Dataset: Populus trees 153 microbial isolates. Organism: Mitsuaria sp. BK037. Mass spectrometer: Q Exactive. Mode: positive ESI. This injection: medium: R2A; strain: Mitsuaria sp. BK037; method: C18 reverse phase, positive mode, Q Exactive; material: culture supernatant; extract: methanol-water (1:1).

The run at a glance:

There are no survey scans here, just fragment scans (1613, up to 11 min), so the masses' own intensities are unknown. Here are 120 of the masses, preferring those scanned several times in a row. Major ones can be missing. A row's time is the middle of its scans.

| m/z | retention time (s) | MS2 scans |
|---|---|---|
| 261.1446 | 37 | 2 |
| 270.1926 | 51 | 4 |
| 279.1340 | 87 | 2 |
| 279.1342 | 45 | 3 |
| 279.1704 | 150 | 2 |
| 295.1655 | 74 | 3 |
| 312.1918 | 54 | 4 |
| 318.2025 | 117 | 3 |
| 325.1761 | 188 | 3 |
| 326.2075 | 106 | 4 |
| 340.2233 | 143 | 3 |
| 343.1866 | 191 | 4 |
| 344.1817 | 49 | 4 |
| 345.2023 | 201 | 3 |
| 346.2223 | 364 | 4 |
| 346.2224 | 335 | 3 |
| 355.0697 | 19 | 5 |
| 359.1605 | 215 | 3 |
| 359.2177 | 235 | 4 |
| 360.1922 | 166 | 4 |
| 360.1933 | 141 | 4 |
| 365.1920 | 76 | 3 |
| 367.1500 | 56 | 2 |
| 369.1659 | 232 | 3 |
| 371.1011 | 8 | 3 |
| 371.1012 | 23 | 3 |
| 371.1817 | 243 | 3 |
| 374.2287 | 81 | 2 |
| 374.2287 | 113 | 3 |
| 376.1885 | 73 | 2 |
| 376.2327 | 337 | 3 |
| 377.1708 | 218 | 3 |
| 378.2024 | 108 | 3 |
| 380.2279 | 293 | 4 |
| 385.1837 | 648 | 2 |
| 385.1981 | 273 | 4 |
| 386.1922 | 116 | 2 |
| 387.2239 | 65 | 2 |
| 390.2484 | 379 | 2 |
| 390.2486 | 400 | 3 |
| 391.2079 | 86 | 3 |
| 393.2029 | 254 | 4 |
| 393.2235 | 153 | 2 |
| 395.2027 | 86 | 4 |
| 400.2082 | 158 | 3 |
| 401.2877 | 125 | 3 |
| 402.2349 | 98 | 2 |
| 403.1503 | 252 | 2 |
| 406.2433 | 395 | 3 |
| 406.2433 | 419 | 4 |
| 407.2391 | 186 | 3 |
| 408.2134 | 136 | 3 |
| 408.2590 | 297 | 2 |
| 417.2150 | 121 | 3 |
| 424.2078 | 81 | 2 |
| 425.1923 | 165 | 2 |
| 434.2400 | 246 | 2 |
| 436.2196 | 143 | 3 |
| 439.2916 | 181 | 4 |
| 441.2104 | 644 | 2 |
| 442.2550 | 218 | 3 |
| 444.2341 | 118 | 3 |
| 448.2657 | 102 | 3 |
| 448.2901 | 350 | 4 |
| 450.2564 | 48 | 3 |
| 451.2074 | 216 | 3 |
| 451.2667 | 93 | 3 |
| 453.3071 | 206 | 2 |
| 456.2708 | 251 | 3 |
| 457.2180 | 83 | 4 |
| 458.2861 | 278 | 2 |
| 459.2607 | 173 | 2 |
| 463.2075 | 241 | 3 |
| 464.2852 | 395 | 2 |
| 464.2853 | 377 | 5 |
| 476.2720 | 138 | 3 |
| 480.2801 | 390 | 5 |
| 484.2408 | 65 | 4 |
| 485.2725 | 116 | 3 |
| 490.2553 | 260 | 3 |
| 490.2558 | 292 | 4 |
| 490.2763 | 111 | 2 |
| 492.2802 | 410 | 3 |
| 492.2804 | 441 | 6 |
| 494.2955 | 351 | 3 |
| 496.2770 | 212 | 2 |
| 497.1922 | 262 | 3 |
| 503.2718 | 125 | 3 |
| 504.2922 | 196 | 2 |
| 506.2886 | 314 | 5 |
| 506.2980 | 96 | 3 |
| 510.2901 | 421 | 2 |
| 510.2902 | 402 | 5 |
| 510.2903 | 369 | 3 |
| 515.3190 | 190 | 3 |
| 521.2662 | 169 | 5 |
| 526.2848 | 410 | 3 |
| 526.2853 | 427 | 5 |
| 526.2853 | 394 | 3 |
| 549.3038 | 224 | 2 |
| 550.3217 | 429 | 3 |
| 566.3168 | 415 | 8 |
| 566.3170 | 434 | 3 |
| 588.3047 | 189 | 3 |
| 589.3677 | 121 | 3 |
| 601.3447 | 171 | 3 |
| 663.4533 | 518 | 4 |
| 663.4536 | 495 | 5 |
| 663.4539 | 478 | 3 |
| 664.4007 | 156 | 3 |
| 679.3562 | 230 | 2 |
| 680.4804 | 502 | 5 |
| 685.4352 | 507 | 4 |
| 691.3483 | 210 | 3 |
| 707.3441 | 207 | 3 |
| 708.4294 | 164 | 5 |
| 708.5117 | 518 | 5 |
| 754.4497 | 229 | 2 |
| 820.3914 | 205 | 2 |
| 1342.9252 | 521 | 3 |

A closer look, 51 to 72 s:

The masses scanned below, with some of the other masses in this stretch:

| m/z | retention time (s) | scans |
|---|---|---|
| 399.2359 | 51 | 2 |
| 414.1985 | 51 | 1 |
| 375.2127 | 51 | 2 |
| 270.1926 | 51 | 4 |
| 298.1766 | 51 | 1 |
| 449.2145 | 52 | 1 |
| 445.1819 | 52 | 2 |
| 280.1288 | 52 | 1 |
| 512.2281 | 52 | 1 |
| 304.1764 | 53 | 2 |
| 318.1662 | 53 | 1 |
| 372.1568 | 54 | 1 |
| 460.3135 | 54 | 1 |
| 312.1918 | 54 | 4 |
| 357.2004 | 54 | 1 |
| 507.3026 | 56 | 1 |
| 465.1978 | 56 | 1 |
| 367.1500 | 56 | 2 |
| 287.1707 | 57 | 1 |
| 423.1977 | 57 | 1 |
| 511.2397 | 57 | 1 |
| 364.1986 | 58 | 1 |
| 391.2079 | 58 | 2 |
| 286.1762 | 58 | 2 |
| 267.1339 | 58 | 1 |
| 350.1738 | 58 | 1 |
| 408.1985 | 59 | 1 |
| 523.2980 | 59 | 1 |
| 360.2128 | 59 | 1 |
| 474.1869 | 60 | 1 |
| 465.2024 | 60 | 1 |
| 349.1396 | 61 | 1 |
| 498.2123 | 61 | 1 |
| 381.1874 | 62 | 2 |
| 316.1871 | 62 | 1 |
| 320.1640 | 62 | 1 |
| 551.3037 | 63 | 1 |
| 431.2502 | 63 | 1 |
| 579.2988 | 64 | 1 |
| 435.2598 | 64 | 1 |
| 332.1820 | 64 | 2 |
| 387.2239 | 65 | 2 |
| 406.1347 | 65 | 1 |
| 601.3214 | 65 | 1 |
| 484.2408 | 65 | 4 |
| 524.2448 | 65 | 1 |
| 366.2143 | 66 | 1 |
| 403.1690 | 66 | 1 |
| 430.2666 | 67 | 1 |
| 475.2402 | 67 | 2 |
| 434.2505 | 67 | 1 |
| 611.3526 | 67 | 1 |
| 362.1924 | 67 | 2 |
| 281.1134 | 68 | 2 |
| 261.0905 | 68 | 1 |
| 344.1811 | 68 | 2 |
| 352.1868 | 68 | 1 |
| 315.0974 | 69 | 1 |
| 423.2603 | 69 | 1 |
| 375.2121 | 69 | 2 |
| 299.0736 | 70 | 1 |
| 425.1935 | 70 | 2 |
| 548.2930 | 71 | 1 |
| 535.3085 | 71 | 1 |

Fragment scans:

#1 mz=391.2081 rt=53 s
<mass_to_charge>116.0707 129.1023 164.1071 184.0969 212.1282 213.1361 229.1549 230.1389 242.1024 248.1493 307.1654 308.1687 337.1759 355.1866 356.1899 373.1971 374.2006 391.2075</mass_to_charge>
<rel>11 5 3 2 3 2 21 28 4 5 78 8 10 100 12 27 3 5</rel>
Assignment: Ion C17H31N2O8+, likely [M+H]+ of C17H30N2O8; structure open. Class: Carboxylic acids and derivatives.
Candidates for C17H30N2O8 [M+H]+, with the chance of each: CC(C)CC(NCC(=O)C(O)C(O)C(O)CO)C(=O)N1CCCC1C(=O)O (in silico), p=0.15; something else, p=0.85
Peak assignments: 391.2075 C17H31N2O8+ (precursor); 373.1971 C17H29N2O7+ (loss of H2O); 355.1866 C17H27N2O6+ (loss of 2 H2O); 337.1759 C17H25N2O5+ (loss of 3 H2O); 307.1654 C16H23N2O4+; 248.1493 C11H22NO5+; 230.1389 C11H20NO4+; 229.1549 C11H21N2O3+; 116.0707 C5H10NO2+

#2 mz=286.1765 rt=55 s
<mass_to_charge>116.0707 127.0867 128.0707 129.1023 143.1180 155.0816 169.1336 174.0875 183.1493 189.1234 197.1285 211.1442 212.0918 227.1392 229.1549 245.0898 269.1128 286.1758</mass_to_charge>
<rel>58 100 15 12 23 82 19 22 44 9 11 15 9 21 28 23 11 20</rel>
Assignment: Ion C13H24N3O4+, likely [M+H]+ of C13H23N3O4; structure open. Class: Polypeptides.
Candidates for C13H23N3O4 [M+H]+, with the chance of each: Gly-Pro-Ile, CCC(C)C(NC(=O)C1CCCN1C(=O)CN)C(=O)O, p=0.20; Gly-Pro-Leu, CC(C)CC(NC(=O)C1CCCN1C(=O)CN)C(=O)O, p=0.17; something else, p=0.63
Peak assignments: 286.1758 C13H24N3O4+ (precursor); 229.1549 C11H21N2O3+ (loss of C2H3NO); 227.1392 C11H19N2O3+ (loss of C2H5NO); 212.0918 C10H14NO4+ (loss of C3H10N2); 211.1442 C11H19N2O2+ (loss of C2H5NO2); 197.1285 C10H17N2O2+ (loss of C3H7NO2); 189.1234 C8H17N2O3+ (loss of C5H7NO); 183.1493 C10H19N2O+; 174.0875 C6H12N3O3+; 169.1336 C9H17N2O+; 155.0816 C7H11N2O2+; 143.1180 C7H15N2O+; 128.0707 C6H10NO2+; 127.0867 C6H11N2O+; 116.0707 C5H10NO2+

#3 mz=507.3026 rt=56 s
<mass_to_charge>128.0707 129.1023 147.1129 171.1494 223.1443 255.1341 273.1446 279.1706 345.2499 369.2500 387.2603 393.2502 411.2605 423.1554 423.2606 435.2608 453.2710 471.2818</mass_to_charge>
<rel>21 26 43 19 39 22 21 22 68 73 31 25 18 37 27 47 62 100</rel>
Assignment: Tentative composition C22H43N4O9+.
Peak assignments: 471.2818 C22H39N4O7+ (loss of 2 H2O); 453.2710 C22H37N4O6+ (loss of 3 H2O); 387.2603 C18H35N4O5+; 345.2499 C16H33N4O4+; 273.1446 C12H21N2O5+; 255.1341 C12H19N2O4+; 223.1443 C12H19N2O2+; 171.1494 C9H19N2O+; 147.1129 C6H15N2O2+; 128.0707 C6H10NO2+

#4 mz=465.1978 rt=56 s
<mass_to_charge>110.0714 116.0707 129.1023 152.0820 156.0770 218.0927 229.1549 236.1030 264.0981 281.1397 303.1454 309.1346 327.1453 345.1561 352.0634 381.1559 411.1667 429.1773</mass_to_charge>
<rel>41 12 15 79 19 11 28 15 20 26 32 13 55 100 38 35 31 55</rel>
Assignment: Tentative composition C21H29N4O8+.
Peak assignments: 429.1773 C21H25N4O6+ (loss of 2 H2O); 411.1667 C21H23N4O5+ (loss of 3 H2O); 309.1346 C16H21O6+; 303.1454 C15H19N4O3+; 264.0981 C12H14N3O4+; 236.1030 C11H14N3O3+; 229.1549 C11H21N2O3+; 218.0927 C11H12N3O2+; 156.0770 C6H10N3O2+; 152.0820 C7H10N3O+; 116.0707 C5H10NO2+; 110.0714 C5H8N3+

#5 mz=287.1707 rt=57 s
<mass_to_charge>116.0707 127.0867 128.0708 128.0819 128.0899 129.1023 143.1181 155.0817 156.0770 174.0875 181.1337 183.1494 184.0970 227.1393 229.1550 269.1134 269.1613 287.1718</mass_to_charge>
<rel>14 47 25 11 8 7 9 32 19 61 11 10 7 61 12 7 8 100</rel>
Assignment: Neutral losses: H2O to 269.1613. Ranked ion formulas (unconfirmed): C12H23N4O4+ 0.64. Top candidate: [M+H]+ of C12H22N4O4. Under C12H23N4O4+: assigned product ions: 269.1613 C12H21N4O3+, 229.1550 C11H21N2O3+, 227.1393 C11H19N2O3+, 184.0970 C9H14NO3+, 183.1494 C10H19N2O+, 181.1337 C10H17N2O+, 174.0875 C6H12N3O3+, 156.0770 C6H10N3O2+, 155.0817 C7H11N2O2+, 143.1181 C7H15N2O+, 128.0819 C5H10N3O+, 128.0708 C6H10NO2+, 127.0867 C6H11N2O+, 116.0707 C5H10NO2+.

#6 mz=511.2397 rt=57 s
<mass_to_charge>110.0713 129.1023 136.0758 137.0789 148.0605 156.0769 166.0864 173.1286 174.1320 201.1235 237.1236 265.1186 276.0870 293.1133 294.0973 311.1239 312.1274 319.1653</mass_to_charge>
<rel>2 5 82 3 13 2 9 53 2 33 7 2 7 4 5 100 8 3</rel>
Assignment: Ion C23H35N4O9+, likely [M+H]+ of C23H34N4O9; structure open. Class: Polypeptides.
Peak assignments: 311.1239 C14H19N2O6+; 294.0973 C14H16NO6+; 276.0870 C14H14NO5+; 237.1236 C12H17N2O3+; 201.1235 C9H17N2O3+; 173.1286 C8H17N2O2+; 166.0864 C9H12NO2+; 148.0605 C5H10NO4+; 136.0758 C8H10NO+

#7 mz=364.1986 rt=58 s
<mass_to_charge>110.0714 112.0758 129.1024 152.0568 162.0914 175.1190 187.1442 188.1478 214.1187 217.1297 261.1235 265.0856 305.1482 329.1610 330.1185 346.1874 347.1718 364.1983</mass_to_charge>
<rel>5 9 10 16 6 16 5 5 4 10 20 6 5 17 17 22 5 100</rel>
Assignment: Tentatively CC(=O)NC(Cc1ccccc1)C(=O)NC(CCCN=C(N)N)C(=O)O or a related isomer (C17H25N5O4, [M+H]+).
Candidates for C17H25N5O4 [M+H]+, with the chance of each: CC(=O)NC(Cc1ccccc1)C(=O)NC(CCCN=C(N)N)C(=O)O, p=0.16; something else, p=0.84
Peak assignments: 364.1983 C17H26N5O4+ (precursor); 347.1718 C17H23N4O4+ (loss of NH3); 346.1874 C17H24N5O3+ (loss of H2O); 329.1610 C17H21N4O3+ (loss of H2O + NH3); 305.1482 C14H19N5O3+•; 261.1235 C14H17N2O3+; 217.1297 C8H17N4O3+; 214.1187 C9H16N3O3+; 187.1442 C9H19N2O2+; 175.1190 C6H15N4O2+; 162.0914 C10H12NO+; 152.0568 C5H6N5O+; 112.0758 C6H10NO+; 110.0714 C5H8N3+

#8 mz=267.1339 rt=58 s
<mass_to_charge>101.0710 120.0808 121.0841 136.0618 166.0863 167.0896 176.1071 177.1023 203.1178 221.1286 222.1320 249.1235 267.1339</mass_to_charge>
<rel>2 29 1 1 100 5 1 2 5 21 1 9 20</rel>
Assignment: The ion is C13H19N2O4+. Possibly formed in the source.
Peak assignments: 267.1339 C13H19N2O4+ (precursor); 249.1235 C13H17N2O3+ (loss of H2O); 221.1286 C12H17N2O2+ (loss of CH2O2); 203.1178 C12H15N2O+ (loss of CH2O2 + H2O); 166.0863 C9H12NO2+

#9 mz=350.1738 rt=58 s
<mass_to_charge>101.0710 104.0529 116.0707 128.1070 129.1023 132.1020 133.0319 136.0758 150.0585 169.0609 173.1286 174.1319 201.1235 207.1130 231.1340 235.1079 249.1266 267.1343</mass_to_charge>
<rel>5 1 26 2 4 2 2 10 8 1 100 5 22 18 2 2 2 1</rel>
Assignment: Ion C14H28N3O5S+, likely [M+H]+ of C14H27N3O5S; structure open. Class: Carboxylic acids and derivatives.
Candidates for C14H27N3O5S [M+H]+, with the chance of each: Thr-Val-Met, CSCCC(NC(=O)C(NC(=O)C(N)C(C)O)C(C)C)C(=O)O, p=0.15; something else, p=0.85
Peak assignments: 207.1130 C11H15N2O2+; 201.1235 C9H17N2O3+; 173.1286 C8H17N2O2+; 150.0585 C5H12NO2S+; 136.0758 C8H10NO+; 116.0707 C5H10NO2+; 101.0710 C4H9N2O+

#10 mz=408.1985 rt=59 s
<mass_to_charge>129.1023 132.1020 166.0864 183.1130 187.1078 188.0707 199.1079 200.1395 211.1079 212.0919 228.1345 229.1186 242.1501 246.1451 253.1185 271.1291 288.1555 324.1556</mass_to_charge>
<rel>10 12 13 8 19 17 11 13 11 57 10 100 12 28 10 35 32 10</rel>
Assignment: Ion C16H30N3O9+, likely [M+H]+ of C16H29N3O9; structure open.
Peak assignments: 324.1556 C15H22N3O5+; 288.1555 C12H22N3O5+; 271.1291 C12H19N2O5+; 246.1451 C10H20N3O4+; 242.1501 C11H20N3O3+; 229.1186 C10H17N2O4+; 228.1345 C10H18N3O3+; 212.0919 C10H14NO4+; 211.1079 C10H15N2O3+; 200.1395 C9H18N3O2+; 199.1079 C9H15N2O3+; 188.0707 C11H10NO2+; 187.1078 C8H15N2O3+; 183.1130 C9H15N2O2+; 166.0864 C9H12NO2+; 132.1020 C6H14NO2+

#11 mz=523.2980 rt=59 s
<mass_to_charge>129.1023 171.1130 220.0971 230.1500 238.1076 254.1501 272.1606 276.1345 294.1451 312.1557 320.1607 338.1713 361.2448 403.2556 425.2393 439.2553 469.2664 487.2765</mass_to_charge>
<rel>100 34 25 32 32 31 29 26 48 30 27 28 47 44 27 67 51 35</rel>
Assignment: Tentative composition C22H43N4O10+.
Peak assignments: 487.2765 C22H39N4O8+ (loss of 2 H2O); 469.2664 C22H37N4O7+ (loss of 3 H2O); 403.2556 C18H35N4O6+; 361.2448 C16H33N4O5+; 276.1345 C14H18N3O3+; 272.1606 C12H22N3O4+; 254.1501 C12H20N3O3+; 238.1076 C12H16NO4+; 230.1500 C10H20N3O3+; 220.0971 C12H14NO3+; 171.1130 C8H15N2O2+

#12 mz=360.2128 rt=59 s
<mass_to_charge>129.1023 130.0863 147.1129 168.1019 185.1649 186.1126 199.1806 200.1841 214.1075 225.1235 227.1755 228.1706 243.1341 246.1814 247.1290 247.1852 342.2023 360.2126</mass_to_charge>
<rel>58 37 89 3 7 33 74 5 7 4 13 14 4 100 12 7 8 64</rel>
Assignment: Ion C16H30N3O6+, likely [M+H]+ of C16H29N3O6; structure open.
Peak assignments: 360.2126 C16H30N3O6+ (precursor); 342.2023 C16H28N3O5+ (loss of H2O); 247.1290 C10H19N2O5+; 246.1814 C11H24N3O3+; 228.1706 C11H22N3O2+; 227.1755 C12H23N2O2+; 225.1235 C11H17N2O3+; 214.1075 C10H16NO4+; 199.1806 C11H23N2O+; 186.1126 C9H16NO3+; 185.1649 C10H21N2O+; 147.1129 C6H15N2O2+; 130.0863 C6H12NO2+

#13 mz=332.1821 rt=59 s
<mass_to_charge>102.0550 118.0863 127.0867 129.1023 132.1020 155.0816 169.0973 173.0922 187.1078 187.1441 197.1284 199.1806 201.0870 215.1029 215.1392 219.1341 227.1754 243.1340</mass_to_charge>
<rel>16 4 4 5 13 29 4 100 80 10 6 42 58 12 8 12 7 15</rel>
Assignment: Ion C14H26N3O6+, likely [M+H]+ of C14H25N3O6; structure open.
Peak assignments: 243.1340 C11H19N2O4+ (loss of C3H7NO2); 227.1754 C12H23N2O2+; 219.1341 C9H19N2O4+; 215.1392 C10H19N2O3+; 215.1029 C9H15N2O4+; 201.0870 C8H13N2O4+; 199.1806 C11H23N2O+; 197.1284 C10H17N2O2+; 187.1441 C9H19N2O2+; 187.1078 C8H15N2O3+; 173.0922 C7H13N2O3+; 155.0816 C7H11N2O2+; 132.1020 C6H14NO2+; 118.0863 C5H12NO2+; 102.0550 C4H8NO2+

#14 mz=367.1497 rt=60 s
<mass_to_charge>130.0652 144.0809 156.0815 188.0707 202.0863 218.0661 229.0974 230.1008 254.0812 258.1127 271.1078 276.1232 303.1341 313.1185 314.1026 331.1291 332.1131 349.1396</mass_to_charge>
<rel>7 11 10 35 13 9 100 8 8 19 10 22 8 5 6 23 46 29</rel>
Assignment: Likely 1-beta-D-Glucopyranosyl-L-tryptophan, NC(Cc1cn(C2OC(CO)C(O)C(O)C2O)c2ccccc12)C(=O)O or a close isomer (C17H22N2O7, [M+H]+).
Peak assignments: 349.1396 C17H21N2O6+ (loss of H2O); 332.1131 C17H18NO6+ (loss of H2O + NH3); 331.1291 C17H19N2O5+ (loss of 2 H2O); 314.1026 C17H16NO5+ (loss of 2 H2O + NH3); 313.1185 C17H17N2O4+ (loss of 3 H2O); 303.1341 C16H19N2O4+ (loss of CH2O2 + H2O); 276.1232 C15H18NO4+ (loss of C2H5NO3); 271.1078 C15H15N2O3+; 258.1127 C15H16NO3+; 254.0812 C15H12NO3+; 229.0974 C13H13N2O2+; 218.0661 C8H12NO6+; 202.0863 C12H12NO2+; 188.0707 C11H10NO2+; 156.0815 C11H10N+; 144.0809 C10H10N+; 130.0652 C9H8N+

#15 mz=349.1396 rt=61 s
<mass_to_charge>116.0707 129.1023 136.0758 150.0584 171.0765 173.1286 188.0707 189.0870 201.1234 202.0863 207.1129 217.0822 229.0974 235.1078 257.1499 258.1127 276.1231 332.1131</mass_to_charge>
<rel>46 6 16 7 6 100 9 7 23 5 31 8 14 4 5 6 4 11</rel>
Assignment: The ion is C17H21N2O6+.
Peak assignments: 332.1131 C17H18NO6+ (loss of NH3); 276.1231 C15H18NO4+ (loss of C2H3NO2); 258.1127 C15H16NO3+ (loss of C2H5NO3); 235.1078 C12H15N2O3+; 229.0974 C13H13N2O2+; 217.0822 C8H13N2O5+; 207.1129 C11H15N2O2+; 202.0863 C12H12NO2+; 201.1234 C9H17N2O3+; 189.0870 C7H13N2O4+; 188.0707 C11H10NO2+; 171.0765 C7H11N2O3+; 136.0758 C8H10NO+; 116.0707 C5H10NO2+

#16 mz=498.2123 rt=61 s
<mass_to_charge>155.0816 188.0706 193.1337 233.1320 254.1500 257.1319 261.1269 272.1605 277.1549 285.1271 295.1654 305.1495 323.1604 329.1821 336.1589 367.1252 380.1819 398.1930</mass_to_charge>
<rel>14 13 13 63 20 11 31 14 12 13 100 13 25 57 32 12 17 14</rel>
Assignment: Tentative composition C19H36N3O10S+.
Peak assignments: 398.1930 C18H28N3O7+; 380.1819 C18H26N3O6+; 336.1589 C13H26N3O5S+; 329.1821 C13H29O9+; 323.1604 C16H23N2O5+; 305.1495 C16H21N2O4+; 295.1654 C15H23N2O4+; 285.1271 C13H21N2O3S+; 272.1605 C12H22N3O4+; 257.1319 C12H21N2O2S+; 254.1500 C12H20N3O3+; 193.1337 C11H17N2O+; 188.0706 C11H10NO2+; 155.0816 C7H11N2O2+

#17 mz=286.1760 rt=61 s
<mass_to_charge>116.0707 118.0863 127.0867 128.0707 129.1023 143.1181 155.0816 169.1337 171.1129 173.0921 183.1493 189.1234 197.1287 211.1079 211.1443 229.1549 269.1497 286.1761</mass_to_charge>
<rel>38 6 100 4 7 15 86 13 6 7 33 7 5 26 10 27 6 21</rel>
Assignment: Ion C13H24N3O4+, likely [M+H]+ of C13H23N3O4; structure open.
Candidates for C13H23N3O4 [M+H]+, with the chance of each: Gly-Pro-Ile, CCC(C)C(NC(=O)C1CCCN1C(=O)CN)C(=O)O, p=0.20; Gly-Pro-Leu, CC(C)CC(NC(=O)C1CCCN1C(=O)CN)C(=O)O, p=0.17; something else, p=0.63
Peak assignments: 286.1761 C13H24N3O4+ (precursor); 269.1497 C13H21N2O4+ (loss of NH3); 229.1549 C11H21N2O3+ (loss of C2H3NO); 211.1443 C11H19N2O2+ (loss of C2H5NO2); 211.1079 C10H15N2O3+ (loss of C3H9NO); 197.1287 C10H17N2O2+ (loss of C3H7NO2); 189.1234 C8H17N2O3+ (loss of C5H7NO); 183.1493 C10H19N2O+; 173.0921 C7H13N2O3+; 171.1129 C8H15N2O2+; 169.1337 C9H17N2O+; 155.0816 C7H11N2O2+; 143.1181 C7H15N2O+; 128.0707 C6H10NO2+; 127.0867 C6H11N2O+; 118.0863 C5H12NO2+; 116.0707 C5H10NO2+

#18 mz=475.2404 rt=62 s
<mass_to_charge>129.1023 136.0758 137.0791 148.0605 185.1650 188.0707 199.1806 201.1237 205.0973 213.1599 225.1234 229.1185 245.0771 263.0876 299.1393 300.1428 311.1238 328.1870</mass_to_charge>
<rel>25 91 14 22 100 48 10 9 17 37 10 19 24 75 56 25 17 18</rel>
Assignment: Ion C20H35N4O9+, likely [M+H]+ of C20H34N4O9; structure open.
Peak assignments: 328.1870 C15H26N3O5+; 311.1238 C14H19N2O6+; 299.1393 C17H19N2O3+; 263.0876 C9H15N2O7+; 245.0771 C9H13N2O6+; 229.1185 C10H17N2O4+; 225.1234 C11H17N2O3+; 213.1599 C11H21N2O2+; 205.0973 C11H13N2O2+; 201.1237 C9H17N2O3+; 199.1806 C11H23N2O+; 188.0707 C11H10NO2+; 185.1650 C10H21N2O+; 148.0605 C5H10NO4+; 136.0758 C8H10NO+

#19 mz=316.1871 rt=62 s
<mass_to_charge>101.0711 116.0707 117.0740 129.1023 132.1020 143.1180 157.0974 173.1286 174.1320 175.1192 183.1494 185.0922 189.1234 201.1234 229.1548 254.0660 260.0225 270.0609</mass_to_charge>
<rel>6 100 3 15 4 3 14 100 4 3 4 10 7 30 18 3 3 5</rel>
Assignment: Ion C14H26N3O5+, likely [M+H]+ of C14H25N3O5; structure open. Class: Carboxylic acids and derivatives.
Peak assignments: 229.1548 C11H21N2O3+ (loss of C3H5NO2); 201.1234 C9H17N2O3+; 189.1234 C8H17N2O3+; 185.0922 C8H13N2O3+; 173.1286 C8H17N2O2+; 157.0974 C7H13N2O2+; 116.0707 C5H10NO2+; 101.0711 C4H9N2O+

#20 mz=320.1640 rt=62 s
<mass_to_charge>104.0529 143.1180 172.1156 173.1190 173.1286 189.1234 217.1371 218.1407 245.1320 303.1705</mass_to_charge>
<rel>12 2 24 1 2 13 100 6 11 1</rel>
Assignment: Ion C13H26N3O4S+, likely [M+H]+ of C13H25N3O4S; structure open. Class: Carboxylic acids and derivatives.
Candidates for C13H25N3O4S [M+H]+, with the chance of each: Met-Leu-Gly, CSCCC(N)C(=O)NC(CC(C)C)C(=O)NCC(=O)O, p=0.11; Met-Ile-Gly, CCC(C)C(NC(=O)C(N)CCSC)C(=O)NCC(=O)O, p=0.08; something else, p=0.81
Peak assignments: 245.1320 C11H21N2O2S+ (loss of C2H5NO2); 217.1371 C10H21N2OS+; 189.1234 C8H17N2O3+; 172.1156 C9H18NS+; 104.0529 C4H10NS+

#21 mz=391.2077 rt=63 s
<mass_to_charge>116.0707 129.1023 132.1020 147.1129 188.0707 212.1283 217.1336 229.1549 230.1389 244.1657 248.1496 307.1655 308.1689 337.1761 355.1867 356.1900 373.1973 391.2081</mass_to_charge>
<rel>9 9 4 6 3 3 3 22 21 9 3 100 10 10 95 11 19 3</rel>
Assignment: Tentative composition C17H31N2O8+.
Peak assignments: 391.2081 C17H31N2O8+ (precursor); 373.1973 C17H29N2O7+ (loss of H2O); 355.1867 C17H27N2O6+ (loss of 2 H2O); 337.1761 C17H25N2O5+ (loss of 3 H2O); 307.1655 C16H23N2O4+; 230.1389 C11H20NO4+; 229.1549 C11H21N2O3+; 147.1129 C6H15N2O2+; 132.1020 C6H14NO2+; 116.0707 C5H10NO2+

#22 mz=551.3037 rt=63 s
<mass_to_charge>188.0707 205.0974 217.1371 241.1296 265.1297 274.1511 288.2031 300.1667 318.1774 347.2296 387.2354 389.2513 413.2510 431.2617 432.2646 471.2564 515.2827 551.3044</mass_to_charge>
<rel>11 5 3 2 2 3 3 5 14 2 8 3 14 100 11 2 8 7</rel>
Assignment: Not annotated.

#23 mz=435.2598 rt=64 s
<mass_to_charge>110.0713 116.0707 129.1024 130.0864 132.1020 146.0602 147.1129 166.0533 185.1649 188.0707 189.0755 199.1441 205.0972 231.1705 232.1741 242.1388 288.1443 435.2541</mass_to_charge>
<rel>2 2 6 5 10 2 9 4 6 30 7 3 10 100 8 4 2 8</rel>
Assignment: Tentative composition C22H35N4O5+.
Peak assignments: 242.1388 C12H20NO4+; 231.1705 C11H23N2O3+; 205.0972 C11H13N2O2+; 188.0707 C11H10NO2+; 185.1649 C10H21N2O+; 147.1129 C6H15N2O2+; 132.1020 C6H14NO2+; 130.0864 C6H12NO2+

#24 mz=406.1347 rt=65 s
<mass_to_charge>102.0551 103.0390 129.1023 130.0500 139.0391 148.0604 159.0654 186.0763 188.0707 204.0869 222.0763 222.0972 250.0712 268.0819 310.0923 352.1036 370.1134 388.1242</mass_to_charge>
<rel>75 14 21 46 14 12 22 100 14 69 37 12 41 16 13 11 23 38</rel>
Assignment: The ion is C16H24NO11+. Class: Carboxylic acids and derivatives.
Peak assignments: 388.1242 C16H22NO10+ (loss of H2O); 370.1134 C16H20NO9+ (loss of 2 H2O); 352.1036 C16H18NO8+ (loss of 3 H2O); 310.0923 C14H16NO7+; 268.0819 C12H14NO6+; 222.0972 C8H16NO6+; 222.0763 C11H12NO4+; 204.0869 C8H14NO5+; 188.0707 C11H10NO2+; 186.0763 C8H12NO4+; 159.0654 C7H11O4+; 148.0604 C5H10NO4+; 139.0391 C7H7O3+; 130.0500 C5H8NO3+; 103.0390 C4H7O3+; 102.0551 C4H8NO2+

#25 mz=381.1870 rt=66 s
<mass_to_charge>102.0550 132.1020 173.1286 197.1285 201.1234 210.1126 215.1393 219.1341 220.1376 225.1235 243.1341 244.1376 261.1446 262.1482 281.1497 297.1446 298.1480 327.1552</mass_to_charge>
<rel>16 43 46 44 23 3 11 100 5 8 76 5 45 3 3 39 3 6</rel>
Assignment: Ion C15H29N2O9+, likely [M+H]+ of C15H28N2O9; structure open. Class: Carboxylic acids and derivatives.
Peak assignments: 327.1552 C15H23N2O6+ (loss of 3 H2O); 297.1446 C14H21N2O5+; 261.1446 C11H21N2O5+; 243.1341 C11H19N2O4+; 219.1341 C9H19N2O4+; 215.1393 C10H19N2O3+; 201.1234 C9H17N2O3+; 197.1285 C10H17N2O2+; 173.1286 C8H17N2O2+; 132.1020 C6H14NO2+; 102.0550 C4H8NO2+

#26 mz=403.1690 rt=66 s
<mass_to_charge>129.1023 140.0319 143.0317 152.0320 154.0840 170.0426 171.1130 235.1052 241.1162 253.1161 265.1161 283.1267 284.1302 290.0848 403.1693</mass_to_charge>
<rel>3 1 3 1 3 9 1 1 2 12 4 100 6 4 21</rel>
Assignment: Appears at about the same time as scan 25, and together they fit one molecule, C15H28N2O9, as [M+H]+ there and [M+Na]+ here. The ion is then C15H28N2NaO9+.
Peak assignments: 403.1693 C15H28N2NaO9+ (precursor); 290.0848 C9H17NNaO8+; 283.1267 C11H20N2NaO5+; 253.1161 C10H18N2NaO4+; 170.0426 C5H9NNaO4+

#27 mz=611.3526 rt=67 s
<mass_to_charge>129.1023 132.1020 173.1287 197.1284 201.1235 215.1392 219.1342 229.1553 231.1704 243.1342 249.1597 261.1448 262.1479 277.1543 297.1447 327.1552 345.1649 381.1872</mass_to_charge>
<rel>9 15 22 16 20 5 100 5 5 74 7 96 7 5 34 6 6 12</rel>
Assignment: Small ions: 173.1287 C8H17N2O2+, 132.1020 C6H14NO2+. Ranked ion formulas (unconfirmed): C31H51N2O10+ 0.10.

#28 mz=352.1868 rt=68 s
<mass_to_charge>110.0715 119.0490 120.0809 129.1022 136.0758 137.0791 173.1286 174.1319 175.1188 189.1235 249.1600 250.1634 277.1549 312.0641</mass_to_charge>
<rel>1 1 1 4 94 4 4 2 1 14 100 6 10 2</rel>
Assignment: Tentatively Tyr-Leu-Gly, CC(C)CC(NC(=O)C(N)Cc1ccc(O)cc1)C(=O)NCC(=O)O or a related isomer (C17H25N3O5, [M+H]+).
Candidates for C17H25N3O5 [M+H]+, with the chance of each: Tyr-Leu-Gly, CC(C)CC(NC(=O)C(N)Cc1ccc(O)cc1)C(=O)NCC(=O)O, p=0.40; Tyr-Ile-Gly, CCC(C)C(NC(=O)C(N)Cc1ccc(O)cc1)C(=O)NCC(=O)O, p=0.11; something else, p=0.49
Peak assignments: 277.1549 C15H21N2O3+ (loss of C2H5NO2); 249.1600 C14H21N2O2+; 189.1235 C8H17N2O3+; 173.1286 C8H17N2O2+; 136.0758 C8H10NO+

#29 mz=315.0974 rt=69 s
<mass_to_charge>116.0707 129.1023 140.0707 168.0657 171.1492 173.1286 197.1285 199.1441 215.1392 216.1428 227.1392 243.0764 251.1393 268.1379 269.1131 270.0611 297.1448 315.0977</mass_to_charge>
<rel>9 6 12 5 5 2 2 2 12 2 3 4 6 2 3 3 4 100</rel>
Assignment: Small ions: 173.1286 C8H17N2O2+, 168.0657 C8H10NO3+, 140.0707 C7H10NO2+, 116.0707 C5H10NO2+.

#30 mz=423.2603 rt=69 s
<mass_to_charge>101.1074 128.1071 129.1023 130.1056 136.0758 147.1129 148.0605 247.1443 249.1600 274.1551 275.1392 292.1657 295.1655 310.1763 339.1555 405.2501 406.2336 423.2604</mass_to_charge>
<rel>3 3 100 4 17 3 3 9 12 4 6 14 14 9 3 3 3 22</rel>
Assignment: Tentatively Lys-Tyr-Leu, CC(C)CC(NC(=O)C(Cc1ccc(O)cc1)NC(=O)C(N)CCCCN)C(=O)O or a related isomer (C21H34N4O5, [M+H]+). Class: Polypeptides.
Peak assignments: 423.2604 C21H35N4O5+ (precursor); 310.1763 C15H24N3O4+; 295.1655 C15H23N2O4+; 292.1657 C15H22N3O3+; 275.1392 C15H19N2O3+; 274.1551 C15H20N3O2+; 249.1600 C14H21N2O2+; 247.1443 C14H19N2O2+; 136.0758 C8H10NO+

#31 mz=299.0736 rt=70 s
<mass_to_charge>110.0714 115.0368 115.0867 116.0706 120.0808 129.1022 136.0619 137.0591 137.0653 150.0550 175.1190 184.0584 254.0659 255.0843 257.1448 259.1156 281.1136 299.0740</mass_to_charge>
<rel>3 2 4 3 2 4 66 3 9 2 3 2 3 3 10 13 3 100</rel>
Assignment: Small ions: 136.0619 C5H6N5+, 115.0867 C5H11N2O+.

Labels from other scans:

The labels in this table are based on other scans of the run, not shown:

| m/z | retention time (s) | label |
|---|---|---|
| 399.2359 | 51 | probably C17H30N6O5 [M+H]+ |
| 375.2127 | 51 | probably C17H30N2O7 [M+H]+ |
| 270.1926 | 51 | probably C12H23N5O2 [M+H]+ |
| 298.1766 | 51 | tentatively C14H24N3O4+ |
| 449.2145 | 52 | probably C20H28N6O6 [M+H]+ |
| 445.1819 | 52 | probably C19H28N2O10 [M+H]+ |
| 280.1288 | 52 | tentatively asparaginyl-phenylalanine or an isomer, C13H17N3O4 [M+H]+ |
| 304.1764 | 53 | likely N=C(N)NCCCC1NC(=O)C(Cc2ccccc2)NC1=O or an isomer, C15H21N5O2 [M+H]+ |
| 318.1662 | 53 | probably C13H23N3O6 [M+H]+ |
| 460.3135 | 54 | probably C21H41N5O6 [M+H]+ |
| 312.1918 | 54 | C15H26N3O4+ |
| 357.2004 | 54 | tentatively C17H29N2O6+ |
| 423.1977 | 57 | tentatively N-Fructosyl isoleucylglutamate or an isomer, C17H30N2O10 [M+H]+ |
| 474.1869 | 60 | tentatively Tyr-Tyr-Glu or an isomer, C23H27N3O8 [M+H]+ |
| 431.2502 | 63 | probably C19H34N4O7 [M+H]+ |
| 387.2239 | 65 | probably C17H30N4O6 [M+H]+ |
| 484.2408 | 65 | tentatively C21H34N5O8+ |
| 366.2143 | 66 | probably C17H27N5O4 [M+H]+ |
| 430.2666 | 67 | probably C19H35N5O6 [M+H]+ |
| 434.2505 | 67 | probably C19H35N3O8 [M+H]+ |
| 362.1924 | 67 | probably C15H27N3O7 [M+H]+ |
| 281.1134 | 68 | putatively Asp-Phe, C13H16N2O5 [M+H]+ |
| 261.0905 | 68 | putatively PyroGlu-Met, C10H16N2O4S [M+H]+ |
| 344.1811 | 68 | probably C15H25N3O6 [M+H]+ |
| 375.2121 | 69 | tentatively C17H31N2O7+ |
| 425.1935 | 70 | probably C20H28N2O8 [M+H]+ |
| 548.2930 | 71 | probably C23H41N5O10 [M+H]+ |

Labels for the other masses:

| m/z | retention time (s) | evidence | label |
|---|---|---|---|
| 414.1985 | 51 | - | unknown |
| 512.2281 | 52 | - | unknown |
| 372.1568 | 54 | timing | probably [M+Na]+ of the molecule that gives 350.1738 (C14H27N3O5S) |
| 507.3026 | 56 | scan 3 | tentatively C22H43N4O9+ |
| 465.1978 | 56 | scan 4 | tentatively C21H29N4O8+ |
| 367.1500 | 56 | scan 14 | likely 1-beta-D-Glucopyranosyl-L-tryptophan or an isomer, C17H22N2O7 [M+H]+ |
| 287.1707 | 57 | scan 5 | unknown |
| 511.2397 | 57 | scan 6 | probably C23H34N4O9 [M+H]+ |
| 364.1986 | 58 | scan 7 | tentatively CC(=O)NC(Cc1ccccc1)C(=O)NC(CCCN=C(N)N)C(=O)O or an isomer, C17H25N5O4 [M+H]+ |
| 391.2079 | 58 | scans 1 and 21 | probably C17H30N2O8 [M+H]+ |
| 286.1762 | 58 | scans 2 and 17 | probably C13H23N3O4 [M+H]+ |
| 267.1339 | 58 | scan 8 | C13H19N2O4+ |
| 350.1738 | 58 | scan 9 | probably C14H27N3O5S [M+H]+ |
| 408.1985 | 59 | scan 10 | probably C16H29N3O9 [M+H]+ |
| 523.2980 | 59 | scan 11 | tentatively C22H43N4O10+ |
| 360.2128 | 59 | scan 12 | probably C16H29N3O6 [M+H]+ |
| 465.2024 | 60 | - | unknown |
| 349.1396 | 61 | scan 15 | C17H21N2O6+ |
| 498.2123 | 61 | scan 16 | tentatively C19H36N3O10S+ |
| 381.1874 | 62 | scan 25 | probably C15H28N2O9 [M+H]+ |
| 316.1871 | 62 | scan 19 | probably C14H25N3O5 [M+H]+ |
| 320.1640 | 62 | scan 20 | probably C13H25N3O4S [M+H]+ |
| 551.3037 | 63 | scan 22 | unknown |
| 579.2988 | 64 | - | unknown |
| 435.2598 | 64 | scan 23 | tentatively C22H35N4O5+ |
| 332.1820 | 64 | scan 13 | probably C14H25N3O6 [M+H]+ |
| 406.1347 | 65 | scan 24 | C16H24NO11+ |
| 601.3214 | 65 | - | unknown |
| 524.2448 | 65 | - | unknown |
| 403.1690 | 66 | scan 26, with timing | probably [M+Na]+ of the molecule that gives 381.1874 (C15H28N2O9) |
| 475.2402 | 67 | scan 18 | probably C20H34N4O9 [M+H]+ |
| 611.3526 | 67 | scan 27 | unknown |
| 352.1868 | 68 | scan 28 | tentatively Tyr-Leu-Gly or an isomer, C17H25N3O5 [M+H]+ |
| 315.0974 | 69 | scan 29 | unknown |
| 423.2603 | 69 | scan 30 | tentatively Lys-Tyr-Leu or an isomer, C21H34N4O5 [M+H]+ |
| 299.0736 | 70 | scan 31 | unknown |
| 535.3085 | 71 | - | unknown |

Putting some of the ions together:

- At 58 s, 2 masses probably come from one molecule, C14H27N3O5S: 350.1738 [M+H]+ and 372.1568 [M+Na]+.
- At 62 s, 2 masses probably come from one molecule, C15H28N2O9: 381.1874 [M+H]+ and 403.1690 [M+Na]+.